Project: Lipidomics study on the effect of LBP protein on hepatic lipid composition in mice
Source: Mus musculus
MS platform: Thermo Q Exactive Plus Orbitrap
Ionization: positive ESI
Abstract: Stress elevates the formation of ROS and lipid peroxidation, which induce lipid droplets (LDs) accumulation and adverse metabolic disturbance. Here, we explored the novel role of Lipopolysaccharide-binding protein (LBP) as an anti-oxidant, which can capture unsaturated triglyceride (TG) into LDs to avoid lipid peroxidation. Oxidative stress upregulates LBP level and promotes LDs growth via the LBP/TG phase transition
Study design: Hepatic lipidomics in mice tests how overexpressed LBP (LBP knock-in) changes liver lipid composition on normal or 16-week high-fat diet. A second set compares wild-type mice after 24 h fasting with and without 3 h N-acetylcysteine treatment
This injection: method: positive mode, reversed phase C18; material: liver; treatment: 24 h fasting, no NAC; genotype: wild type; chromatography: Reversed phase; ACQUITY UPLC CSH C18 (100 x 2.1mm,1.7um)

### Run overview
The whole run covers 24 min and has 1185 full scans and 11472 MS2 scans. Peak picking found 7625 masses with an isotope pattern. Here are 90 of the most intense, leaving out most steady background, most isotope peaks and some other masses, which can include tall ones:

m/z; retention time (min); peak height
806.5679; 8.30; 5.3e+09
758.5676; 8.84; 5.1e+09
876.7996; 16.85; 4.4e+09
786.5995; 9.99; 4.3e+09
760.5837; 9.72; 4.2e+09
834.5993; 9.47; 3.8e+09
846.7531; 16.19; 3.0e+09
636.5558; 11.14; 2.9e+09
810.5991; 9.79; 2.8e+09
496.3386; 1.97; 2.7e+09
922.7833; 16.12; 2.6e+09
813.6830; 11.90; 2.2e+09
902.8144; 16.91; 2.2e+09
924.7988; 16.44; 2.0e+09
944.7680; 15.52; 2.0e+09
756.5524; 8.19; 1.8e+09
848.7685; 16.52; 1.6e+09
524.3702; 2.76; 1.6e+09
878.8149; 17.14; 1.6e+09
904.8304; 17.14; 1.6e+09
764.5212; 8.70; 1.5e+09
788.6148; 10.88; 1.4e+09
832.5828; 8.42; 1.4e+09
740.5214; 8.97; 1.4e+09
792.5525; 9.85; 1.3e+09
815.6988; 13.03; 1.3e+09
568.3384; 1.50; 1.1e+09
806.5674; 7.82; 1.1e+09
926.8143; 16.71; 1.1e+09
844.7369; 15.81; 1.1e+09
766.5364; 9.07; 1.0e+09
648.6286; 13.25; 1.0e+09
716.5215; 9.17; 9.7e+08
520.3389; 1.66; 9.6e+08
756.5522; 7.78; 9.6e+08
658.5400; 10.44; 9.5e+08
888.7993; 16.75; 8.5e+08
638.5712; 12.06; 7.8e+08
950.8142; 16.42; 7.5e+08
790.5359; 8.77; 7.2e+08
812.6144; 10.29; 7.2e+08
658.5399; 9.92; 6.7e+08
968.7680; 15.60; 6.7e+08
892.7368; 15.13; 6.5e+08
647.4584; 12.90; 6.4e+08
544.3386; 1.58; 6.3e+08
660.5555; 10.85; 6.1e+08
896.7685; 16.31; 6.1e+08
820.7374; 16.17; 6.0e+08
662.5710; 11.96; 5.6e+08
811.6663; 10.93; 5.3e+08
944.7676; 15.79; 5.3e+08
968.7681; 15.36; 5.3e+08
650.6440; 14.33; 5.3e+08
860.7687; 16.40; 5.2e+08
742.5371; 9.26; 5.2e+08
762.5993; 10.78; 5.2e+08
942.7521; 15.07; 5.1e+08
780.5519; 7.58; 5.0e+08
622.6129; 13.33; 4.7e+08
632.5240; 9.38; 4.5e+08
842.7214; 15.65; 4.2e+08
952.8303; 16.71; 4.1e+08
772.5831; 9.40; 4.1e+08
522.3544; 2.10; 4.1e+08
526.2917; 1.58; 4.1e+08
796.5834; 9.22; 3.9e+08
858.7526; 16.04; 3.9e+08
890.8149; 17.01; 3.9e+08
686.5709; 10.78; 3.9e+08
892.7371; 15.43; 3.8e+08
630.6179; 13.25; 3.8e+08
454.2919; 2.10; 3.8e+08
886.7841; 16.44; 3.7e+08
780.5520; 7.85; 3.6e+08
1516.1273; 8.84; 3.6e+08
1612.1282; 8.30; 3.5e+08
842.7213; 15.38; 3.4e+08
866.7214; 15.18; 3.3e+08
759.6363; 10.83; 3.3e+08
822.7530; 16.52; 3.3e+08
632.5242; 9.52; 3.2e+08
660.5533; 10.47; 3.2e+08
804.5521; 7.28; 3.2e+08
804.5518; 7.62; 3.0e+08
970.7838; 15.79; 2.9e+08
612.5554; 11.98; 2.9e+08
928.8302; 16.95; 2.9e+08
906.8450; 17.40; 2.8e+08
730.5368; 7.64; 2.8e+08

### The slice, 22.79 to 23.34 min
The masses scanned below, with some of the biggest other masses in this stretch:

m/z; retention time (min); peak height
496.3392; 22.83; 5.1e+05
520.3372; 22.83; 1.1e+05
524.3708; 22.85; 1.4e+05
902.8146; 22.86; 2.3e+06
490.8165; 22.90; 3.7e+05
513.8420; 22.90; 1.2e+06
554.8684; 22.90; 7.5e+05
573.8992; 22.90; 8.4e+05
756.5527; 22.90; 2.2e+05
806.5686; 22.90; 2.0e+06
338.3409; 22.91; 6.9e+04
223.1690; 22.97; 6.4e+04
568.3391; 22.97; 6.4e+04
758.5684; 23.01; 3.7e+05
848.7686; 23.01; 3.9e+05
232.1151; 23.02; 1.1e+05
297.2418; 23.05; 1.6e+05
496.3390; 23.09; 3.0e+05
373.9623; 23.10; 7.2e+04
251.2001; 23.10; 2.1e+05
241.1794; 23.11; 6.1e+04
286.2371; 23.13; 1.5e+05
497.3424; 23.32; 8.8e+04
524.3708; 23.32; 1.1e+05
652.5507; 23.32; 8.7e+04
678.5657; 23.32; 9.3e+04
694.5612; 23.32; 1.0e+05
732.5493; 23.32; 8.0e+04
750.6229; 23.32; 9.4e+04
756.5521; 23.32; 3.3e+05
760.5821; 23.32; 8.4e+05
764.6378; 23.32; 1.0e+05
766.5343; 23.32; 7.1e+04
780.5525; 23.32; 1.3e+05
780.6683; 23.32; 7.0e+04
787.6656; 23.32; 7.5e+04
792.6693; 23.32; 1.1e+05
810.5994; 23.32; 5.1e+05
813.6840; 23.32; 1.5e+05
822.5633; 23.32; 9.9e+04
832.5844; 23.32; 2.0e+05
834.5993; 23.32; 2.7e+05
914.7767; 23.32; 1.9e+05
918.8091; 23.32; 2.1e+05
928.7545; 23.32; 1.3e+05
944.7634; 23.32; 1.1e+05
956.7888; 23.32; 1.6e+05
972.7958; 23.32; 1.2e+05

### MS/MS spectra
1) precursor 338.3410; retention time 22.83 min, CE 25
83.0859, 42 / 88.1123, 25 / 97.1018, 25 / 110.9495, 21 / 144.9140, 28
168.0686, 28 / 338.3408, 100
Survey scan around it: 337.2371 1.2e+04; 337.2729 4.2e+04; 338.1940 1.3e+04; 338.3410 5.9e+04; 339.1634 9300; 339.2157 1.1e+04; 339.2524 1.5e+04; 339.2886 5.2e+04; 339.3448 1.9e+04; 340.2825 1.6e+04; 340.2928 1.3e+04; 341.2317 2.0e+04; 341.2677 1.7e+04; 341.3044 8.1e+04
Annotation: Composition C22H44NO+; not identified further.
Annotated peaks:
  83.0859 C6H11+
  88.1123 C5H14N+
  97.1018 C7H13+
  338.3408 C22H44NO+ precursor

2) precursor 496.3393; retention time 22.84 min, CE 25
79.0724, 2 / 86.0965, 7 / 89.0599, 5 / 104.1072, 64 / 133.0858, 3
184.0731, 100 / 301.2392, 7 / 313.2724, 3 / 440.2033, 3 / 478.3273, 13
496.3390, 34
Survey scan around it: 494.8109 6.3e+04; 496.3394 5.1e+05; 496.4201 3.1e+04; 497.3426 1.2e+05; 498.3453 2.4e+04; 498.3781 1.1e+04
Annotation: Lipid: LPC 16:0 (C24H50NO7P, [M+H]+).
Annotated peaks:
  86.0965 C5H12N+
  104.1072 C5H14NO+
  184.0731 C5H15NO4P+
  301.2392 C17H33O4+
  496.3390 C24H51NO7P+ precursor

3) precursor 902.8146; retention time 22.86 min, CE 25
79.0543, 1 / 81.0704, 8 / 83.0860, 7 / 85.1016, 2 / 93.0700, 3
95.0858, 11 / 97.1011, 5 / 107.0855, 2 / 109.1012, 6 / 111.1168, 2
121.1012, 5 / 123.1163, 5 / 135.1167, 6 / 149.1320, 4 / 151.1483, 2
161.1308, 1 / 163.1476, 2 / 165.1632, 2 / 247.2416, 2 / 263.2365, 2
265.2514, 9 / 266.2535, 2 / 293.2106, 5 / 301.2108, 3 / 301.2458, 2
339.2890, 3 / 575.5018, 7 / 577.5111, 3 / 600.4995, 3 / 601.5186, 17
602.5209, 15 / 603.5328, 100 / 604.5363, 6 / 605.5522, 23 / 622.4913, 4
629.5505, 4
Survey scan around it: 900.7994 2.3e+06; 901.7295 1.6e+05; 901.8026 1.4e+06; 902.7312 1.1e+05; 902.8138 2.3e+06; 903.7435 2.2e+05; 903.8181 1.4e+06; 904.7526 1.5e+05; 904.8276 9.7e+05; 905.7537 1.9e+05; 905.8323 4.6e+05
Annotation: [M+NH4]+ of TG 54:3, C57H104O6 (rule-based lipid annotation).
Annotated peaks:
  81.0704 C6H9+
  83.0860 C6H11+
  95.0858 C7H11+
  97.1011 C7H13+
  109.1012 C8H13+
  121.1012 C9H13+
  123.1163 C9H15+
  135.1167 C10H15+
  149.1320 C11H17+
  293.2106 C18H29O3+
  601.5186 C39H69O4+
  605.5522 C39H73O4+
  629.5505 C41H73O4+

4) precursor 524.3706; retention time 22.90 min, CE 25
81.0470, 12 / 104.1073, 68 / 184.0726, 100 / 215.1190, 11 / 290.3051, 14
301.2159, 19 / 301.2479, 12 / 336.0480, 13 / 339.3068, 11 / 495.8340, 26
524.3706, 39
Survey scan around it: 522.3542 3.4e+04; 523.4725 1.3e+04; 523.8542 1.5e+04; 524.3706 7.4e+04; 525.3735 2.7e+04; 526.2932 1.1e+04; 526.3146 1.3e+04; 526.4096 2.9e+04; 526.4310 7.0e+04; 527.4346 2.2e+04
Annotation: Level 3: LPC 18:0 | C26H54NO7P | [M+H]+.
Annotated peaks:
  104.1073 C5H14NO+
  339.3068 C25H39+
  524.3706 C26H55NO7P+ precursor

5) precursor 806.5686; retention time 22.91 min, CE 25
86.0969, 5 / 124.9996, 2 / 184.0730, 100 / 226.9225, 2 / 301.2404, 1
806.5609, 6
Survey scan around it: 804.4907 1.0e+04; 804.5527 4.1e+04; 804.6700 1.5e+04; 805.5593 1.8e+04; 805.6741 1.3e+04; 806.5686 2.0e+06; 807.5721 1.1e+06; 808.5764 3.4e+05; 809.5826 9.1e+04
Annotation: Level 3: PC 38:6 | C46H80NO8P | [M+H]+.
Annotated peaks:
  86.0969 C5H12N+
  184.0730 C5H15NO4P+

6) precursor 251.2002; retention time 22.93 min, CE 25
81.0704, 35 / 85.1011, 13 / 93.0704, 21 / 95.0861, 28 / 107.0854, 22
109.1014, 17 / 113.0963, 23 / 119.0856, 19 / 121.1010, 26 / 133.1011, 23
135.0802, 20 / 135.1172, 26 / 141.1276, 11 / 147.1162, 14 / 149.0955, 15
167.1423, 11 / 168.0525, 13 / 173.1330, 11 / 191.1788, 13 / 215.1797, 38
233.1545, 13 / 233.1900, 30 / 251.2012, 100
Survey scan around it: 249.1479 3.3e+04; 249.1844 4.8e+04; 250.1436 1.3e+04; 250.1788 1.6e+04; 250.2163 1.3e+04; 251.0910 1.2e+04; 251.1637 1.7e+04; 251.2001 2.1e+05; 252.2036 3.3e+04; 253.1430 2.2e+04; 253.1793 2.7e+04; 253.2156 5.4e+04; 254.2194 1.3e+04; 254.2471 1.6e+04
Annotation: Composition C16H27O2+; not identified further.
Annotated peaks:
  81.0704 C6H9+
  85.1011 C6H13+
  93.0704 C7H9+
  95.0861 C7H11+
  107.0854 C8H11+
  109.1014 C8H13+
  113.0963 C7H13O+
  119.0856 C9H11+
  121.1010 C9H13+
  133.1011 C10H13+
  135.0802 C9H11O+
  135.1172 C10H15+
  141.1276 C9H17O+
  147.1162 C11H15+
  149.0955 C10H13O+
  173.1330 C13H17+
  215.1797 C16H23+
  233.1900 C16H25O+
  251.2012 C16H27O2+ precursor

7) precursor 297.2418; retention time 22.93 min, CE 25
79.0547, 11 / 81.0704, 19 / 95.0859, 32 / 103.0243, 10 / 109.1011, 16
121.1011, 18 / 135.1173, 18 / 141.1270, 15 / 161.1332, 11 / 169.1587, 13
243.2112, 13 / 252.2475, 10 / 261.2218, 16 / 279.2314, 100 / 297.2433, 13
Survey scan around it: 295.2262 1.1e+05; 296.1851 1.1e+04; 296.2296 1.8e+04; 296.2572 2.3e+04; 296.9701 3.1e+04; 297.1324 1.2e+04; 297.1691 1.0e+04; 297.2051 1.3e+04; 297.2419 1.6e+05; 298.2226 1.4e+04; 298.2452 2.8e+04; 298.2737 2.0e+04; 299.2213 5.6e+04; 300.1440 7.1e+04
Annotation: Composition C18H33O3+; not identified further.
Annotated peaks:
  79.0547 C6H7+
  81.0704 C6H9+
  95.0859 C7H11+
  109.1011 C8H13+
  121.1011 C9H13+
  135.1173 C10H15+
  141.1270 C9H17O+
  161.1332 C12H17+
  169.1587 C11H21O+
  243.2112 C18H27+
  261.2218 C18H29O+
  279.2314 C18H31O2+
  297.2433 C18H33O3+ precursor

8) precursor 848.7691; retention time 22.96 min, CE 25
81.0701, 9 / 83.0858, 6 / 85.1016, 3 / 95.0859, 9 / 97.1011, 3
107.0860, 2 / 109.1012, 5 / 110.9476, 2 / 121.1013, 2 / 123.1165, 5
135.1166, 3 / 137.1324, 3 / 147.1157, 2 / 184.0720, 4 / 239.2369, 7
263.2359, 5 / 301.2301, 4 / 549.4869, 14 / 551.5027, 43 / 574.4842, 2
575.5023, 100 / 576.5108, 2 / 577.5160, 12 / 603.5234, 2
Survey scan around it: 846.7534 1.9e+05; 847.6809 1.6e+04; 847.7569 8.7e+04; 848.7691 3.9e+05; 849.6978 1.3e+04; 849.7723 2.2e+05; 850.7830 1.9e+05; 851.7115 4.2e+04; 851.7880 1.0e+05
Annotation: triacylglycerol; TG 50:2; C53H98O6; [M+NH4]+.
Annotated peaks:
  81.0701 C6H9+
  83.0858 C6H11+
  95.0859 C7H11+
  109.1012 C8H13+
  123.1165 C9H15+
  239.2369 C16H31O+
  549.4869 C35H65O4+
  551.5027 C35H67O4+
  575.5023 C37H67O4+

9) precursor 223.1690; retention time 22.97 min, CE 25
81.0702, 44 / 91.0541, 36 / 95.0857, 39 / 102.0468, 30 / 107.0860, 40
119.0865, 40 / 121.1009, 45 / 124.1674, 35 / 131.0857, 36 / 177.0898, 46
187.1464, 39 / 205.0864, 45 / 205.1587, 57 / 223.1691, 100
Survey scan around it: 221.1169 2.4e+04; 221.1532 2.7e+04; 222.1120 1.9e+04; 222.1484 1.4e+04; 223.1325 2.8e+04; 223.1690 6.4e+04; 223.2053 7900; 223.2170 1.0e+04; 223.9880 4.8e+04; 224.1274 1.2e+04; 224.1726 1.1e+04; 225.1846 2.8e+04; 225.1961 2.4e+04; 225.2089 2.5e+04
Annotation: Composition C14H23O2+; not identified further.
Annotated peaks:
  81.0702 C6H9+
  91.0541 C7H7+
  95.0857 C7H11+
  102.0468 C8H6+•
  107.0860 C8H11+
  119.0865 C9H11+
  121.1009 C9H13+
  205.1587 C14H21O+
  223.1691 C14H23O2+ precursor
Chance of each structure for C14H22O2 [M+H]+:
  5-[(4-propan-2-ylcyclohexen-1-yl)methyl]oxolan-2-one, CC(C)C1CC=C(CC2CCC(=O)O2)CC1, p=0.13
  R-cucujolide V, CC1CCCC=CCC=CCCCC(=O)O1, p=0.07
  2-ethenyl-2,9,10-trimethyl-1-oxaspiro[4.5]decan-6-one, C=CC1(C)CCC2(O1)C(=O)CCC(C)C2C, p=0.07
  Norketoagarofuran, CC1(C)OC23CC1CCC2(C)CCCC3=O, p=0.03
  other, p=0.70

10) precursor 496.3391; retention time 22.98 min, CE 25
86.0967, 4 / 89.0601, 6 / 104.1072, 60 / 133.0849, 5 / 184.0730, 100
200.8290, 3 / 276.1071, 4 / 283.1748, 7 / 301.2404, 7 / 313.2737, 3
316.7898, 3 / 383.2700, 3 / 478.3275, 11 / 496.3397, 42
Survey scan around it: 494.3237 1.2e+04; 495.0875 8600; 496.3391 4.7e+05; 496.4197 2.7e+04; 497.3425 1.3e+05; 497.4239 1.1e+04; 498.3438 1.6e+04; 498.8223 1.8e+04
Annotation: LPC 16:0, C24H50NO7P, [M+H]+; lysophosphatidylcholine by its class-specific fragments.
Annotated peaks:
  86.0967 C5H12N+
  104.1072 C5H14NO+
  184.0730 C5H15NO4P+
  496.3397 C24H51NO7P+ precursor

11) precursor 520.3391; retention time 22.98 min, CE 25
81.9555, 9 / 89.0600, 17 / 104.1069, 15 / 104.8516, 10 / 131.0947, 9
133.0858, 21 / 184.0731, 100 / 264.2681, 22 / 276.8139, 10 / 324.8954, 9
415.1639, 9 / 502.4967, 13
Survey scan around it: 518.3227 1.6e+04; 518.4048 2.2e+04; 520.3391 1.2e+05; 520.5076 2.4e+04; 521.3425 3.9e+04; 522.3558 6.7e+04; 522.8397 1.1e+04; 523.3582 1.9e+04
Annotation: Level 3: LPC 18:2 | C26H50NO7P | [M+H]+.
Annotated peaks:
  104.1069 C5H14NO+
  184.0731 C5H15NO4P+
  264.2681 C18H34N+

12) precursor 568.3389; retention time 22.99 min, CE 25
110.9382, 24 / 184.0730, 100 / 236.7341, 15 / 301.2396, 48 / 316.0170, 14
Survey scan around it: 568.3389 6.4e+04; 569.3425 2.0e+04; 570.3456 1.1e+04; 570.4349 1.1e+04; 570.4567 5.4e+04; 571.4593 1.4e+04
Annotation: Tentatively the lipid LPC 22:6 (C30H50NO7P, [M+H]+).
Annotated peaks:
  184.0730 C5H15NO4P+
  301.2396 C20H31NO+•

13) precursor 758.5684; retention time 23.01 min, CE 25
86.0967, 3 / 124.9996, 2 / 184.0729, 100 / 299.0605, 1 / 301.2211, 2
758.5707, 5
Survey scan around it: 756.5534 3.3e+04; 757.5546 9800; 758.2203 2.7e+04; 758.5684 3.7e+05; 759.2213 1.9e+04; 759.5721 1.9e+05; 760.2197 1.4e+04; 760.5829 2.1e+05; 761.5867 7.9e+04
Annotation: Lipid: PC 34:2 (C42H80NO8P, [M+H]+). Sum composition; the individual chains are not resolved.
Annotated peaks:
  184.0729 C5H15NO4P+
  758.5707 C42H81NO8P+ precursor

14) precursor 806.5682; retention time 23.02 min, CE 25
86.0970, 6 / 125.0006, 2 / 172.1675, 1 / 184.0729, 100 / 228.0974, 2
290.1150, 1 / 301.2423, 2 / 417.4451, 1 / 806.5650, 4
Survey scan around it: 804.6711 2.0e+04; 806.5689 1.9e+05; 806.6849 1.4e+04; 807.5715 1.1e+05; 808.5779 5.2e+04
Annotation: Lipid: PC 38:6 (C46H80NO8P, [M+H]+).
Annotated peaks:
  86.0970 C5H12N+
  184.0729 C5H15NO4P+
  806.5650 C46H81NO8P+ precursor

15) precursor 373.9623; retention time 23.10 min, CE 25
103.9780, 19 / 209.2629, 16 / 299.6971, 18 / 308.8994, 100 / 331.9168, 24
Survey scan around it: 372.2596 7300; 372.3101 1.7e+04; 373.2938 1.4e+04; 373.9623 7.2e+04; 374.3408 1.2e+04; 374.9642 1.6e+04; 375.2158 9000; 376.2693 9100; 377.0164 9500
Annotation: Reads as inorganic or metal-containing ion.

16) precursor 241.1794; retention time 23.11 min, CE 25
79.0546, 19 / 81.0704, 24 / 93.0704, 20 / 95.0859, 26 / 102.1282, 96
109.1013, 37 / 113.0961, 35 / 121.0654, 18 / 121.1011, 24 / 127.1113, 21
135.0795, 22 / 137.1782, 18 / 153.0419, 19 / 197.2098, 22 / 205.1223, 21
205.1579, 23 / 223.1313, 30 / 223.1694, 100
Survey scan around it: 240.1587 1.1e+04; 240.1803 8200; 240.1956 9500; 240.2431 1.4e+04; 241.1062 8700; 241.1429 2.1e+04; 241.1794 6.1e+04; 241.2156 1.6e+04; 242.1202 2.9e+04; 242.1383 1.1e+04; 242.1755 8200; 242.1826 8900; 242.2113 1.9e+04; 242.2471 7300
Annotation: Composition C14H25O3+; not identified further.
Annotated peaks:
  79.0546 C6H7+
  81.0704 C6H9+
  93.0704 C7H9+
  95.0859 C7H11+
  109.1013 C8H13+
  113.0961 C7H13O+
  121.0654 C8H9O+
  121.1011 C9H13+
  127.1113 C8H15O+
  223.1694 C14H23O2+

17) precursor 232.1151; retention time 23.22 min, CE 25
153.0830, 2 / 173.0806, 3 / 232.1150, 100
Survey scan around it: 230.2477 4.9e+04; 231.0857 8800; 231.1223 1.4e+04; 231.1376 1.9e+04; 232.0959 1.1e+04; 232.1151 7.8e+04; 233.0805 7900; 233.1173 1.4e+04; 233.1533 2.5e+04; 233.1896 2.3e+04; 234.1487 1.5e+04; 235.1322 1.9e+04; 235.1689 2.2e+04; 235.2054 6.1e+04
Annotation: Likely bis-tris, OCCN(CCO)C(CO)(CO)CO (C8H19NO5, [M+Na]+). Another ion of the same compound would help confirm this.
Annotated peaks:
  173.0806 C8H13O4+
  232.1150 C8H19NNaO5+ precursor

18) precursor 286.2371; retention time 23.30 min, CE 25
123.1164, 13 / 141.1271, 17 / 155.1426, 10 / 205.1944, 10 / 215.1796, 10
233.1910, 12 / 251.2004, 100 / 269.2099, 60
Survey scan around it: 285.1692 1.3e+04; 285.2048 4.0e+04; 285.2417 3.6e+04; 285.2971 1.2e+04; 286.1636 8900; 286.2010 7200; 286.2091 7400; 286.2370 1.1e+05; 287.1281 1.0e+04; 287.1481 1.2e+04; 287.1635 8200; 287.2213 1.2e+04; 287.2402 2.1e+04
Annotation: Likely formula C16H28O3 ([M+NH4]+, ion C16H32NO3+).
Annotated peaks:
  123.1164 C9H15+
  141.1271 C9H17O+
  155.1426 C10H19O+
  215.1796 C16H23+
  233.1910 C16H25O+
  251.2004 C16H27O2+

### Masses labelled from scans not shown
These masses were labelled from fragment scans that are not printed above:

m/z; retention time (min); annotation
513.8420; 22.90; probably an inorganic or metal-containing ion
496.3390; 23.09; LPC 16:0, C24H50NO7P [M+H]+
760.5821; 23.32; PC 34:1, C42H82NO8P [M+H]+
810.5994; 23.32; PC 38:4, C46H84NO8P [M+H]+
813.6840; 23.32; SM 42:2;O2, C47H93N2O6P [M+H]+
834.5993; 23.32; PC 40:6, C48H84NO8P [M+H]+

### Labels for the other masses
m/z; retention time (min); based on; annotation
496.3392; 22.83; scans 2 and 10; LPC 16:0, C24H50NO7P [M+H]+
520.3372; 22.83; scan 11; LPC 18:2, C26H50NO7P [M+H]+
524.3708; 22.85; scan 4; LPC 18:0, C26H54NO7P [M+H]+
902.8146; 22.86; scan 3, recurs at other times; TG 54:3, C57H104O6 [M+NH4]+ (perhaps background, or a peak's tail)
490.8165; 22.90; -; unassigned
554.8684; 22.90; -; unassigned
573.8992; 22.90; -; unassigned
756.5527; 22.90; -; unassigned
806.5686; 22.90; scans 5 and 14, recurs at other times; PC 38:6, C46H80NO8P [M+H]+ (perhaps background, or a peak's tail)
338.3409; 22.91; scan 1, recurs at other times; C22H44NO+ (perhaps background, or a peak's tail)
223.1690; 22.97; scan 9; C14H23O2+
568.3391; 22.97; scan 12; tentatively LPC 22:6, C30H50NO7P [M+H]+
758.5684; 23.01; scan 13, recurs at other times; PC 34:2, C42H80NO8P [M+H]+ (perhaps background, or a peak's tail)
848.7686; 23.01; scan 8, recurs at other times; TG 50:2, C53H98O6 [M+NH4]+ (perhaps background, or a peak's tail)
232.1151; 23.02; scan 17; likely bis-tris, C8H19NO5 [M+Na]+, usually a lab contaminant
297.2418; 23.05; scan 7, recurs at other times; C18H33O3+ (perhaps background, or a peak's tail)
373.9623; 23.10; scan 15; probably an inorganic or metal-containing ion
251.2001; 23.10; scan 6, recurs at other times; C16H27O2+ (perhaps background, or a peak's tail)
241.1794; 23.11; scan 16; C14H25O3+
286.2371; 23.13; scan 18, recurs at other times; probably C16H28O3 [M+NH4]+ (perhaps background, or a peak's tail)
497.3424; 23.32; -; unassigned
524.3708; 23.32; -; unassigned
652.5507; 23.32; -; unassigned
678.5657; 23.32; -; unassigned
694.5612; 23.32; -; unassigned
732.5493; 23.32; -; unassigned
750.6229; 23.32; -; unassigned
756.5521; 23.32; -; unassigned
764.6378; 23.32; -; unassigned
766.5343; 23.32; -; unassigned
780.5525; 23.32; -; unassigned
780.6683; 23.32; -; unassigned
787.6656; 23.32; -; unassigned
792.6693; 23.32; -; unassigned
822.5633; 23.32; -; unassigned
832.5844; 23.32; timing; probably [M+Na]+ of the molecule that gives 810.5994 (PC 38:4)
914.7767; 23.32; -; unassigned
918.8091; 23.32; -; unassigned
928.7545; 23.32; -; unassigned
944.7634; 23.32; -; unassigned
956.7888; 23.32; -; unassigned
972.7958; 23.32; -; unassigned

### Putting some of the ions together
- At 23.32 min, 2 masses probably come from one molecule, PC 38:4 (C46H84NO8P): 810.5994 [M+H]+ and 832.5844 [M+Na]+.